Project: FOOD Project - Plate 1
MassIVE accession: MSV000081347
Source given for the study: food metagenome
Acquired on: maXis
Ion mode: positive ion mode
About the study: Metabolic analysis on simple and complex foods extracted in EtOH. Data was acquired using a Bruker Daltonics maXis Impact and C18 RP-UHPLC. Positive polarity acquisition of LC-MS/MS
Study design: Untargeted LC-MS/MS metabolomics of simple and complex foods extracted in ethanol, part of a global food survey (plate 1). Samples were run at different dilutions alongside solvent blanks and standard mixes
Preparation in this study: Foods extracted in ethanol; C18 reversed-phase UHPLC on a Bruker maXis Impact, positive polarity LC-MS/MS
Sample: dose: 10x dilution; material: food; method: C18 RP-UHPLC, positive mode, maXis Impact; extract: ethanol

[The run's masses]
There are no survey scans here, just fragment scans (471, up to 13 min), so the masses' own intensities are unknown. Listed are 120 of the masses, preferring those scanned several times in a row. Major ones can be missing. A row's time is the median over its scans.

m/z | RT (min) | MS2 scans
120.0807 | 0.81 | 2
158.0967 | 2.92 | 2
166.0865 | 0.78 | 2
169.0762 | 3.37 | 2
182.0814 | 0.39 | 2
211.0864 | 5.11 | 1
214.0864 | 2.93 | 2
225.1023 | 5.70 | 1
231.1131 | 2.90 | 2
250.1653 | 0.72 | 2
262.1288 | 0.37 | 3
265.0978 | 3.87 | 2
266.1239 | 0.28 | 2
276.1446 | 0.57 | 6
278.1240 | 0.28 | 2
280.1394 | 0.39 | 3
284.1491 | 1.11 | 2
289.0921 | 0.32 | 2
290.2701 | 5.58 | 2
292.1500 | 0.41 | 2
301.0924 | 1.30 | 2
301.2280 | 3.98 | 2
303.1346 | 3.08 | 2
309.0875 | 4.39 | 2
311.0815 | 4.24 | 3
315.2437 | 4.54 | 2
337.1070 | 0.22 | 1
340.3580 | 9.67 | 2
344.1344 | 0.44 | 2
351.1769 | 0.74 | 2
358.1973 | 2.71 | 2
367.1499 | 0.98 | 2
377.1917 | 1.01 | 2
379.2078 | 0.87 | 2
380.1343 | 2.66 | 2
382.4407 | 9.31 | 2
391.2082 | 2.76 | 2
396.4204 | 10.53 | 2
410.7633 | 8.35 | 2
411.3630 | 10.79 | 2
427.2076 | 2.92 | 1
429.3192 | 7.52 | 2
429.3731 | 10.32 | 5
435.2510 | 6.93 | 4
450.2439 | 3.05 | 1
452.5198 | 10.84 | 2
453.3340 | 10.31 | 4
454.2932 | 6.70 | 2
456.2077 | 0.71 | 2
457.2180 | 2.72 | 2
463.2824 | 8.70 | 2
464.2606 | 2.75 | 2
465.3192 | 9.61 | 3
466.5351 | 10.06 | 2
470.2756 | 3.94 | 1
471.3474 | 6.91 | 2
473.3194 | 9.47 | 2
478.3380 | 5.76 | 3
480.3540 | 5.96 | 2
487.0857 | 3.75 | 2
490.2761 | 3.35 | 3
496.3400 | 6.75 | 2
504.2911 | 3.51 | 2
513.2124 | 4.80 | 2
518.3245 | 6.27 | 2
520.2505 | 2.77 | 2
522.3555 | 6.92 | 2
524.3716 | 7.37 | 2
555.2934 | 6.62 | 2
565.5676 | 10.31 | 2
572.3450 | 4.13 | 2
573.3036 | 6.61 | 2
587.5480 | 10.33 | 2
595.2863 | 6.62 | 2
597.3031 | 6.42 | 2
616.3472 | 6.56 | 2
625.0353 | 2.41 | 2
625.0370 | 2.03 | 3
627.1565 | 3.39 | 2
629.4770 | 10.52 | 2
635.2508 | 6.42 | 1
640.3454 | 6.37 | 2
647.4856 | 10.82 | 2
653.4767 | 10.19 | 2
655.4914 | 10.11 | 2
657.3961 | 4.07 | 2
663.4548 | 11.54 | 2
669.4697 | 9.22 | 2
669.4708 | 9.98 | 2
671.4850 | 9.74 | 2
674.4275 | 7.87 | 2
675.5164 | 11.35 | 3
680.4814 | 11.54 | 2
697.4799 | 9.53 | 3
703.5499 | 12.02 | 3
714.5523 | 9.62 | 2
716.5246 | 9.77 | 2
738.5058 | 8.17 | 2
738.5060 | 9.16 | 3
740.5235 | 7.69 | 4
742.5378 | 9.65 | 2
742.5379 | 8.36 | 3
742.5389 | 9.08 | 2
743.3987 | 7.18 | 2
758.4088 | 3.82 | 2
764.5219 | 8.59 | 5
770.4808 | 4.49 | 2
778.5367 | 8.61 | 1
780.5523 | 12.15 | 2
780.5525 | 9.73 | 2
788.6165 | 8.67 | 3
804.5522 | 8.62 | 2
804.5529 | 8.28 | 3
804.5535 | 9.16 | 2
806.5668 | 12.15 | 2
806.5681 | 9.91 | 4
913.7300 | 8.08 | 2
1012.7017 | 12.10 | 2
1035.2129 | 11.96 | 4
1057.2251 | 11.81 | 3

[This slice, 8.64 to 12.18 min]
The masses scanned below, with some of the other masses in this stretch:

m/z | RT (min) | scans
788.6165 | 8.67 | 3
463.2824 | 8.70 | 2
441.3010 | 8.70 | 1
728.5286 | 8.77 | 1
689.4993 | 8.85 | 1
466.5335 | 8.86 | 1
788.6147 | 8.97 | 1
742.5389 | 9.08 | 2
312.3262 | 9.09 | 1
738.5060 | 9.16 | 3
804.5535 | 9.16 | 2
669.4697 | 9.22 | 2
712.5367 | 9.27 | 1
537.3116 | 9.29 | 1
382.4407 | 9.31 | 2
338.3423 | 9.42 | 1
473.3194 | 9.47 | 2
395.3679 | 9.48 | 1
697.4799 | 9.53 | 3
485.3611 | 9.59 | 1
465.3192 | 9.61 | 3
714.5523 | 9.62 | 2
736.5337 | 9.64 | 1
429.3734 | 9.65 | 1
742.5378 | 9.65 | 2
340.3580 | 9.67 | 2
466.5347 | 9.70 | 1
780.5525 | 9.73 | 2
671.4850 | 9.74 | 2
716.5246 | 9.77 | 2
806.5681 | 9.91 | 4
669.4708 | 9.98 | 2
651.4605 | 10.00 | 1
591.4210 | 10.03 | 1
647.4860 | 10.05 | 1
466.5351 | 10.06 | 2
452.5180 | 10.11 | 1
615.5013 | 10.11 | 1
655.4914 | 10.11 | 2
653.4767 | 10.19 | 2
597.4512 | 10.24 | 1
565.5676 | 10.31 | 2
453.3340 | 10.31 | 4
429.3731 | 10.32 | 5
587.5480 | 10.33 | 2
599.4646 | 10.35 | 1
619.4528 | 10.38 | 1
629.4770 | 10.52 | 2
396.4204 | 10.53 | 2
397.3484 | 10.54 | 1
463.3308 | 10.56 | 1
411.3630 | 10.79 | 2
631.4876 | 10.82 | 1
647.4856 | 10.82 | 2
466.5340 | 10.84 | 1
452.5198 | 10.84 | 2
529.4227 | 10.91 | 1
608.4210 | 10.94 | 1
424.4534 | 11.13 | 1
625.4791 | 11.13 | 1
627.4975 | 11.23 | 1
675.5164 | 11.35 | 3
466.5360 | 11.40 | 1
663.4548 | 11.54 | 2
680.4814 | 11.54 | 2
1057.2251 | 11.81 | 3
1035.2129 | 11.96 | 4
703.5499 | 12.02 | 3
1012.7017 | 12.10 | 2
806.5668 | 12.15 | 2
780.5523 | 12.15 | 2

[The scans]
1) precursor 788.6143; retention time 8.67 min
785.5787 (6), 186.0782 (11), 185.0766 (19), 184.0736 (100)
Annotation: Fragments are those of a phosphatidylcholine. Mass fits PC 36:1, C44H86NO8P, as [M+H]+.
Peaks: 184.0736: C5H15NO4P+

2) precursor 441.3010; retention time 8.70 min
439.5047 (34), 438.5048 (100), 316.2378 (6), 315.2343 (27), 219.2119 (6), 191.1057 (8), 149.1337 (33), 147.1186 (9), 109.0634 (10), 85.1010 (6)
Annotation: Ion formula probably C28H41O4+. Another ion of the same compound would help confirm this. Much of the strong signal is not assigned to this ion.

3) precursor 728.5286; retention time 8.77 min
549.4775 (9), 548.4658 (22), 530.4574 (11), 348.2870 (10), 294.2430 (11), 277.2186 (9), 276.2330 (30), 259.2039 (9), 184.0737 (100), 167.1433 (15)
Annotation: Losses from the precursor: C6H12O6 to 548.4658. Small ions: 167.1433 C11H19O+. No formula scored well. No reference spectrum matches.

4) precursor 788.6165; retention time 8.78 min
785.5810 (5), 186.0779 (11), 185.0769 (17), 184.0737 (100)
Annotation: Fragments are those of a phosphatidylcholine. Mass fits PC 36:1, C44H86NO8P, as [M+H]+.
Peaks: 184.0737: C5H15NO4P+

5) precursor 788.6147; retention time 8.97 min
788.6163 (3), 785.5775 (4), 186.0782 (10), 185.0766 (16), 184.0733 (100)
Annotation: Level 3: PC 36:1 | C44H86NO8P | [M+H]+.
Peaks: 184.0733: C5H15NO4P+ | 788.6163: C44H87NO8P+ precursor

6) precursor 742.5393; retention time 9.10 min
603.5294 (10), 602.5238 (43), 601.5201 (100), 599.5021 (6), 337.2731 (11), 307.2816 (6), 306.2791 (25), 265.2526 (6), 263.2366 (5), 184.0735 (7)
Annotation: Composition C41H77NO8P+; not identified further. Estimated probability 0.99.
Peaks: 184.0735: C5H15NO4P+ | 263.2366: C18H31O+ | 265.2526: C18H33O+ | 306.2791: C20H36NO+ | 337.2731: C21H37O3+ | 599.5021: C39H67O4+ | 601.5201: C39H69O4+

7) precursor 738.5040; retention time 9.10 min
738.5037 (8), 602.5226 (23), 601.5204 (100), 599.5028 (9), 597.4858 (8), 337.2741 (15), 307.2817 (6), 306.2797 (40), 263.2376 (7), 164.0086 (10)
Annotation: C39H74NNaO8P+; most likely C39H74NO8P as [M+Na]+. No structure assigned. Estimated probability 0.84.
Peaks: 164.0086: C2H8NNaO4P+ | 263.2376: C18H31O+ | 306.2797: C20H36NO+ | 337.2741: C21H37O3+ | 738.5037: C39H74NNaO8P+ precursor

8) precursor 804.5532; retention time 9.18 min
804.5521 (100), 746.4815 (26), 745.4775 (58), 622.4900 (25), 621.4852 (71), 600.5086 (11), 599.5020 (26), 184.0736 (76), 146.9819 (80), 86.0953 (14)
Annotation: Composition C44H80NNaO8P+; not identified further. Estimated probability 0.98.
Peaks: 146.9819: C2H5NaO4P+ | 600.5086: C33H72NNaO4P+ | 745.4775: C41H71NaO8P+ | 804.5521: C44H80NNaO8P+ precursor

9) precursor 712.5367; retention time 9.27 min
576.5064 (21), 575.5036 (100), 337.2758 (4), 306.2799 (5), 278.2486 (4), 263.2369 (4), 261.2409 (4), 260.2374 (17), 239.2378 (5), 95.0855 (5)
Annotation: Tentatively the lipid HexCer 34:3;O3 (C40H73NO9, [M+H]+). Estimated probability 0.68.
Peaks: 95.0855: C7H11+ | 260.2374: C18H30N+ | 263.2369: C18H31O+ | 306.2799: C20H36NO+ | 575.5036: C37H67O4+

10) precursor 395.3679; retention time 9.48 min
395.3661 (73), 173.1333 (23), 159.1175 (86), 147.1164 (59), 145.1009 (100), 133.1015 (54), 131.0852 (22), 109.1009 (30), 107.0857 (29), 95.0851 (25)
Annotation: Ion formula probably C29H47+. Estimated probability 0.88.
Ranked candidates: Ikshusterol, CCC(CCC(C)C1CCC2C3C(O)C=C4CC(O)CCC4(C)C3CCC12C)C(C)C as [M+H-2H2O]+: 0.19 | Stigmast-4-ene-3,6-diol, CCC(CCC(C)C1CCC2C3CC(O)C4=CC(O)CCC4(C)C3CCC12C)C(C)C as [M+H-2H2O]+: 0.04 | CCC(CCC(C)C1CCC2C3C=CC4=CC=CCC4(C)C3CCC12C)C(C)C as [M+H]+: 0.04 | something else: 0.73
Peaks: 95.0851: C7H11+ | 107.0857: C8H11+ | 109.1009: C8H13+ | 131.0852: C10H11+ | 133.1015: C10H13+ | 145.1009: C11H13+ | 147.1164: C11H15+ | 159.1175: C12H15+ | 173.1333: C13H17+ | 395.3661: C29H47+ precursor

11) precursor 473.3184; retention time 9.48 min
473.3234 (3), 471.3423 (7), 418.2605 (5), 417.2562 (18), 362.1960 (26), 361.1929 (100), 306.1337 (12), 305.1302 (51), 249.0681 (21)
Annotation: C29H46O3P+; most likely C29H45O3P as [M+H]+. No structure assigned. Estimated probability 0.94.
Ranked candidates for C29H45O3P [M+H]+: CC(C)(C)c1ccc(OP(C)(=O)Oc2ccc(C(C)(C)C)cc2C(C)(C)C)c(C(C)(C)C)c1: 0.25 | bis(2,4-ditert-butylphenyl) methyl phosphite, COP(Oc1ccc(C(C)(C)C)cc1C(C)(C)C)Oc1ccc(C(C)(C)C)cc1C(C)(C)C: 0.14 | Cc1cc(C(C)(C)C)c(OP(O)Oc2ccc(C(C)(C)C)cc2C(C)(C)C)c(C(C)(C)C)c1: 0.11 | something else: 0.50
Peaks: 249.0681: C13H14O3P+ | 305.1302: C17H22O3P+ | 361.1929: C21H30O3P+ | 417.2562: C25H38O3P+

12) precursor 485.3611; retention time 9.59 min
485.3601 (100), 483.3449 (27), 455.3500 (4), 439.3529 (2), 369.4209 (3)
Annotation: Ion formula probably C29H50NaO4+.

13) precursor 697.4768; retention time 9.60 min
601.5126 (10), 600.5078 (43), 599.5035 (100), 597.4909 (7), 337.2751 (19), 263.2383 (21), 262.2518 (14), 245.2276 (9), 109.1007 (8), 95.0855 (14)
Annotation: Small ions: 109.1007 C8H13+, 95.0855 C7H11+. No formula scored well. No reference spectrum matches.

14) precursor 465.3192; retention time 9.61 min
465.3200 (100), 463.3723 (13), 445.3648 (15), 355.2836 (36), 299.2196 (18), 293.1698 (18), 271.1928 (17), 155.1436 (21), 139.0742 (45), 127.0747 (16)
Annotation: Ion formula probably C25H46NaO6+.

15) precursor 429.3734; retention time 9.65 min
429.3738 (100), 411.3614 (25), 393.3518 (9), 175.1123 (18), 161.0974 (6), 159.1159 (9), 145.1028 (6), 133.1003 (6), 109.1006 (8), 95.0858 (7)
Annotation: Tentatively CCC(CCC(C)C1CCC2C3C(=O)C=C4CC(O)CCC4(C)C3CCC12C)C(C)C or a related isomer (C29H48O2, [M+H]+). Estimated probability 0.51.
Ranked candidates for C29H48O2 [M+H]+: CCC(CCC(C)C1CCC2C3C(=O)C=C4CC(O)CCC4(C)C3CCC12C)C(C)C: 0.35 | CCC(CCC(C)C1CCC2C3C(C=O)=C4CC(O)CCC4(C)C3CCC12C)C(C)C: 0.07 | Stigmastane-3,6-dione, CCC(CCC(C)C1CCC2C3CC(=O)C4CC(=O)CCC4(C)C3CCC12C)C(C)C: 0.05 | something else: 0.53
Peaks: 95.0858: C7H11+ | 109.1006: C8H13+ | 133.1003: C10H13+ | 159.1159: C12H15+ | 175.1123: C12H15O+ | 393.3518: C29H45+ | 411.3614: C29H47O+ | 429.3738: C29H49O2+ precursor

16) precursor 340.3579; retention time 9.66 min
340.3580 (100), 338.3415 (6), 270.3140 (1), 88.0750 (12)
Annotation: C22H46NO+; most likely C22H45NO as [M+H]+. No structure assigned. Estimated probability 0.98.
Ranked candidates for C22H45NO [M+H]+: N-octadecylbutanamide, CCCCCCCCCCCCCCCCCCNC(=O)CCC: 0.11 | 4-octadecylmorpholine, CCCCCCCCCCCCCCCCCCN1CCOCC1: 0.06 | 2-methyl-N-octadecylpropanamide, CCCCCCCCCCCCCCCCCCNC(=O)C(C)C: 0.03 | something else: 0.80
Peaks: 88.0750: C4H10NO+ | 340.3580: C22H46NO+ precursor

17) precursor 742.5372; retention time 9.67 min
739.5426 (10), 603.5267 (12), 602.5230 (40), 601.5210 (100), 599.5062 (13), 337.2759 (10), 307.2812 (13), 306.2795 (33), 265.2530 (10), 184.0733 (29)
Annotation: Composition C41H77NO8P+; not identified further. Estimated probability 0.99. Class: Glycerophospholipids.
Peaks: 184.0733: C5H15NO4P+ | 265.2530: C18H33O+ | 306.2795: C20H36NO+ | 337.2759: C24H35N+•

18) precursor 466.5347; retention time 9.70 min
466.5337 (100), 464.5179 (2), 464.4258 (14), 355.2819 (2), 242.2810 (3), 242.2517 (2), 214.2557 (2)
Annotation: Ion formula probably C32H68N+.

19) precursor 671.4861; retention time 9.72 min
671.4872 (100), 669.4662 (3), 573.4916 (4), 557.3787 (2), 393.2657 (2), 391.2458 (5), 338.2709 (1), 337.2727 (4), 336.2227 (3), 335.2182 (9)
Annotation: Ion formula probably C39H68NaO7+.
Peaks: 335.2182: C18H32NaO4+ | 337.2727: C21H37O3+ | 391.2458: C21H36NaO5+ | 557.3787: C32H54NaO6+ | 671.4872: C39H68NaO7+ precursor

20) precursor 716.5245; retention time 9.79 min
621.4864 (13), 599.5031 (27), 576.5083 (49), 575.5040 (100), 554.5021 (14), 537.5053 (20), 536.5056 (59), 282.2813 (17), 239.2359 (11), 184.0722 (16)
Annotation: Composition C39H75NO8P+; not identified further. Estimated probability 0.98.
Peaks: 239.2359: C16H31O+ | 575.5040: C37H67O4+ | 621.4864: C34H70O7P+

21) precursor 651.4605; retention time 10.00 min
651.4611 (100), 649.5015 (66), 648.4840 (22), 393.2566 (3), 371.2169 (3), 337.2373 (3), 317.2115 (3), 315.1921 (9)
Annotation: Ion formula probably C39H64NaO6+. A better scan would help confirm this.

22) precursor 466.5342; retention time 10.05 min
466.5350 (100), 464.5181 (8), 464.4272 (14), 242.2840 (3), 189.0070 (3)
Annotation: Ion formula probably C32H68N+.

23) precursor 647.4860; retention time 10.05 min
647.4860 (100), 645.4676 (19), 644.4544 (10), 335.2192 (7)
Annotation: Ion formula probably C37H68NaO7+.

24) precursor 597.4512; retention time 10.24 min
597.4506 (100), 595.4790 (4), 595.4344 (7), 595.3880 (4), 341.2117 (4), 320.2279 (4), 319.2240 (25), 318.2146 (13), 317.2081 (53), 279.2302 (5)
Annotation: Ion formula probably C36H62NaO5+. Estimated probability 0.70.
Ranked candidates for C36H62O5 [M+Na]+: CCCCCC=CCC=CCCCCCCCC(=O)OOOC(=O)CCCCCCCC=CCC=CCCCCC: 0.10 | CCCCCC=CCC=CCCCCCCCC(=O)OOC(=O)CCCCCCCC=CCC=CCCCCCO (in silico): 0.04 | CCC=CCCC(O)CC=CCCCCCCCC(=O)OC(CC=CCCCCCCCC(=O)O)CCC=CCC: 0.03 | something else: 0.83
Peaks: 279.2302: C16H32NaO2+ | 317.2081: C18H30NaO3+ | 319.2240: C18H32NaO3+ | 597.4506: C36H62NaO5+ precursor

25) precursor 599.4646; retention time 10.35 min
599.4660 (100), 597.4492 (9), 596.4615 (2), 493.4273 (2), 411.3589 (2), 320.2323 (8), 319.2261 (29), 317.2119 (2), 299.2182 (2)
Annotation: C36H64NaO5+; most likely C36H64O5 as [M+Na]+. No structure assigned. Estimated probability 0.74.
Peaks: 299.2182: C15H32NaO4+ | 317.2119: C20H29O3+ | 319.2261: C20H31O3+ | 411.3589: C27H48NaO+ | 599.4660: C36H64NaO5+ precursor

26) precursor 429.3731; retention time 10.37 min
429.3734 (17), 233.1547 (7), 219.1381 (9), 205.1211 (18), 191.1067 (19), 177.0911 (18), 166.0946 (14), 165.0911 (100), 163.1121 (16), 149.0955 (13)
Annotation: Composition C29H49O2+; not identified further. Estimated probability 0.96. Class: Prenol lipids.
Peaks: 149.0955: C10H13O+ | 163.1121: C11H15O+ | 165.0911: C10H13O2+ | 177.0911: C11H13O2+ | 191.1067: C12H15O2+ | 219.1381: C14H19O2+ | 429.3734: C29H49O2+ precursor

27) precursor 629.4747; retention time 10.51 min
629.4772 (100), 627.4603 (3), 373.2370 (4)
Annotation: Composition C37H66NaO6+; not identified further. A better scan would help confirm this.

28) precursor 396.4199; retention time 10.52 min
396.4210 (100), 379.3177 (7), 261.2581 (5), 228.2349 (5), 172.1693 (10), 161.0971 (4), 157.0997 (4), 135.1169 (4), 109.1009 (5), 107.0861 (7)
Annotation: Ion formula probably C26H54NO+. A better scan would help confirm this.

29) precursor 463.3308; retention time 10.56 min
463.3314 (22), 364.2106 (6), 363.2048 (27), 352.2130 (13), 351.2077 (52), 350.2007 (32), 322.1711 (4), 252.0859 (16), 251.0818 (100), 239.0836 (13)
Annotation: Tentatively 1,4-bis(octylamino)anthracene-9,10-dione, CCCCCCCCNc1ccc(NCCCCCCCC)c2c1C(=O)c1ccccc1C2=O or a related isomer (C30H42N2O2, [M+H]+).

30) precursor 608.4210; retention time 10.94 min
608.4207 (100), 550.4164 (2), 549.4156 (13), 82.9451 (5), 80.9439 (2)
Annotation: Ion formula probably C36H60NNaO3P+. Another ion of the same compound would help confirm this.

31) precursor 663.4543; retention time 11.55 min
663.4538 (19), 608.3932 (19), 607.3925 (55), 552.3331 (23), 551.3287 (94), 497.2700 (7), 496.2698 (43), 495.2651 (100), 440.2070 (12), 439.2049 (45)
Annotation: Tris(2,4-di-tert-butylphenyl)phosphate, C42H63O4P, [M+H]+, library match (level 2). SMILES C(C)(C)(C)c1ccc(OP(=O)(Oc2ccc(C(C)(C)C)cc2C(C)(C)C)Oc2ccc(C(C)(C)C)cc2C(C)(C)C)c(C(C)(C)C)c1.
Peaks: 495.2651: C30H40O4P+ | 551.3287: C34H48O4P+ | 607.3925: C38H56O4P+ | 663.4538: C42H64O4P+ precursor

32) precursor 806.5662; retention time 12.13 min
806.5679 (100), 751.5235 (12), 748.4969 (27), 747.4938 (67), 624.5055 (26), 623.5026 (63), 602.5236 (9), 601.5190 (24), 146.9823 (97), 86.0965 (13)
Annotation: Ion formula probably C44H82NNaO8P+. Estimated probability 0.74. Class: Glycerophospholipids.
Peaks: 86.0965: C5H12N+ | 146.9823: C2H5NaO4P+ | 601.5190: C39H69O4+ | 747.4938: C41H73NaO8P+ | 751.5235: C41H77NaO8P+ | 806.5679: C44H82NNaO8P+ precursor

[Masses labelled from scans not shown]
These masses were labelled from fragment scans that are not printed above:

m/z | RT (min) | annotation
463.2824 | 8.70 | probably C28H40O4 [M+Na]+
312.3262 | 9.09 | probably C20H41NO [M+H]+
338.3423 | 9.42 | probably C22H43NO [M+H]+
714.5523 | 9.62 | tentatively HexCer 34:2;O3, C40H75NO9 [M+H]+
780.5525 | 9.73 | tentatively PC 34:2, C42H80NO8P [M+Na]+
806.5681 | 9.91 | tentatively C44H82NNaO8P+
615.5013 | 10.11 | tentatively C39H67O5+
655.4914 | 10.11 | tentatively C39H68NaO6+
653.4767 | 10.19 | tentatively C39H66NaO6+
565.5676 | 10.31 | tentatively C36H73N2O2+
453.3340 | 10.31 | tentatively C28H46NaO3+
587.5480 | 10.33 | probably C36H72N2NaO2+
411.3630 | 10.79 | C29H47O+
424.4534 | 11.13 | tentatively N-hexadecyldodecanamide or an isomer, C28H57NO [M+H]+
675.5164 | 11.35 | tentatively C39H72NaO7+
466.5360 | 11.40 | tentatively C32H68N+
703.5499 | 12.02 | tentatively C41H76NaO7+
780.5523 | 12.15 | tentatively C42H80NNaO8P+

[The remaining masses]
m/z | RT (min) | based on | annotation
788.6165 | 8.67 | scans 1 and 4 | PC 36:1, C44H86NO8P [M+H]+
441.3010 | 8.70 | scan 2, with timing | probably [M+H]+ of the molecule that gives 463.2824 (C28H40O4)
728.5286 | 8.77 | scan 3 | not assigned
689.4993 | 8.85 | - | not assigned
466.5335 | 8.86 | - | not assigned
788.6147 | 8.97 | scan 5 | PC 36:1, C44H86NO8P [M+H]+
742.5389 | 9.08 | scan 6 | C41H77NO8P+
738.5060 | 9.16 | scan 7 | probably C39H74NO8P [M+Na]+
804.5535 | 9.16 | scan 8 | C44H80NNaO8P+
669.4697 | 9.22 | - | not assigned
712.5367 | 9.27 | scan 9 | tentatively HexCer 34:3;O3, C40H73NO9 [M+H]+
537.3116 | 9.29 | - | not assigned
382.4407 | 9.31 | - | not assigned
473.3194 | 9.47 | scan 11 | probably C29H45O3P [M+H]+
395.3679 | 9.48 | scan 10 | tentatively C29H47+
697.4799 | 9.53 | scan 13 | not assigned
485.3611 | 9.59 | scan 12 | tentatively C29H50NaO4+
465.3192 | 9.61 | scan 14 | tentatively C25H46NaO6+
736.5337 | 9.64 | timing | probably [M+Na]+ of the molecule that gives 714.5523 (tentatively HexCer 34:2;O3)
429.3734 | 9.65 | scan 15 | tentatively CCC(CCC(C)C1CCC2C3C(=O)C=C4CC(O)CCC4(C)C3CCC12C)C(C)C or an isomer, C29H48O2 [M+H]+
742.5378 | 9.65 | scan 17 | C41H77NO8P+
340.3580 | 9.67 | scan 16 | probably C22H45NO [M+H]+
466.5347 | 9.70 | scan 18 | tentatively C32H68N+
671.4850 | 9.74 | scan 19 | tentatively C39H68NaO7+
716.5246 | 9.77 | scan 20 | C39H75NO8P+
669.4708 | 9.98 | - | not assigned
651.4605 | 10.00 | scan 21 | tentatively C39H64NaO6+
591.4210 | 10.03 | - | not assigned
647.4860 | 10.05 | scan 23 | tentatively C37H68NaO7+
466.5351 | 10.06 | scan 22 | tentatively C32H68N+
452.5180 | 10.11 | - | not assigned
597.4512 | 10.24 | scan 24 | tentatively C36H62NaO5+
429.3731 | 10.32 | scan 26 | C29H49O2+
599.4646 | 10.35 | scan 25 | probably C36H64O5 [M+Na]+
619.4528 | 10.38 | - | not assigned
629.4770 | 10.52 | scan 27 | probably C37H66NaO6+
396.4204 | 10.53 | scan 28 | tentatively C26H54NO+
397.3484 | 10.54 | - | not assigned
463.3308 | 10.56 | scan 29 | tentatively 1,4-bis(octylamino)anthracene-9,10-dione or an isomer, C30H42N2O2 [M+H]+, usually a lab contaminant
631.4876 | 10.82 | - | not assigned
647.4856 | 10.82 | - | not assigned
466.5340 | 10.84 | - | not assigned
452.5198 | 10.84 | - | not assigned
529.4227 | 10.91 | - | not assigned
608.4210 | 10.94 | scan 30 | tentatively C36H60NNaO3P+
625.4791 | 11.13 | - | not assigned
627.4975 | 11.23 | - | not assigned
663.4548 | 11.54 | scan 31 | putatively Tris(2,4-di-tert-butylphenyl)phosphate, C42H63O4P [M+H]+, usually a lab contaminant
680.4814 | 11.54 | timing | probably [M+NH4]+ of the molecule that gives 663.4548 (putatively Tris(2,4-di-tert-butylphenyl)phosphate), usually a lab contaminant
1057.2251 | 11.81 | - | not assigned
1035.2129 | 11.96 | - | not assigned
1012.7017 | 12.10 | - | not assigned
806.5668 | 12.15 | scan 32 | tentatively C44H82NNaO8P+

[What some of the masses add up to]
- At 8.70 min, 2 masses probably come from one molecule, C28H40O4: 463.2824 [M+Na]+ and 441.3010 [M+H]+.
- At 9.62 min, 2 masses probably come from one molecule, tentatively HexCer 34:2;O3 (C40H75NO9): 714.5523 [M+H]+ and 736.5337 [M+Na]+.
- At 11.54 min, 2 masses probably come from one molecule, putatively Tris(2,4-di-tert-butylphenyl)phosphate (C42H63O4P), usually a lab contaminant: 663.4548 [M+H]+ and 680.4814 [M+NH4]+.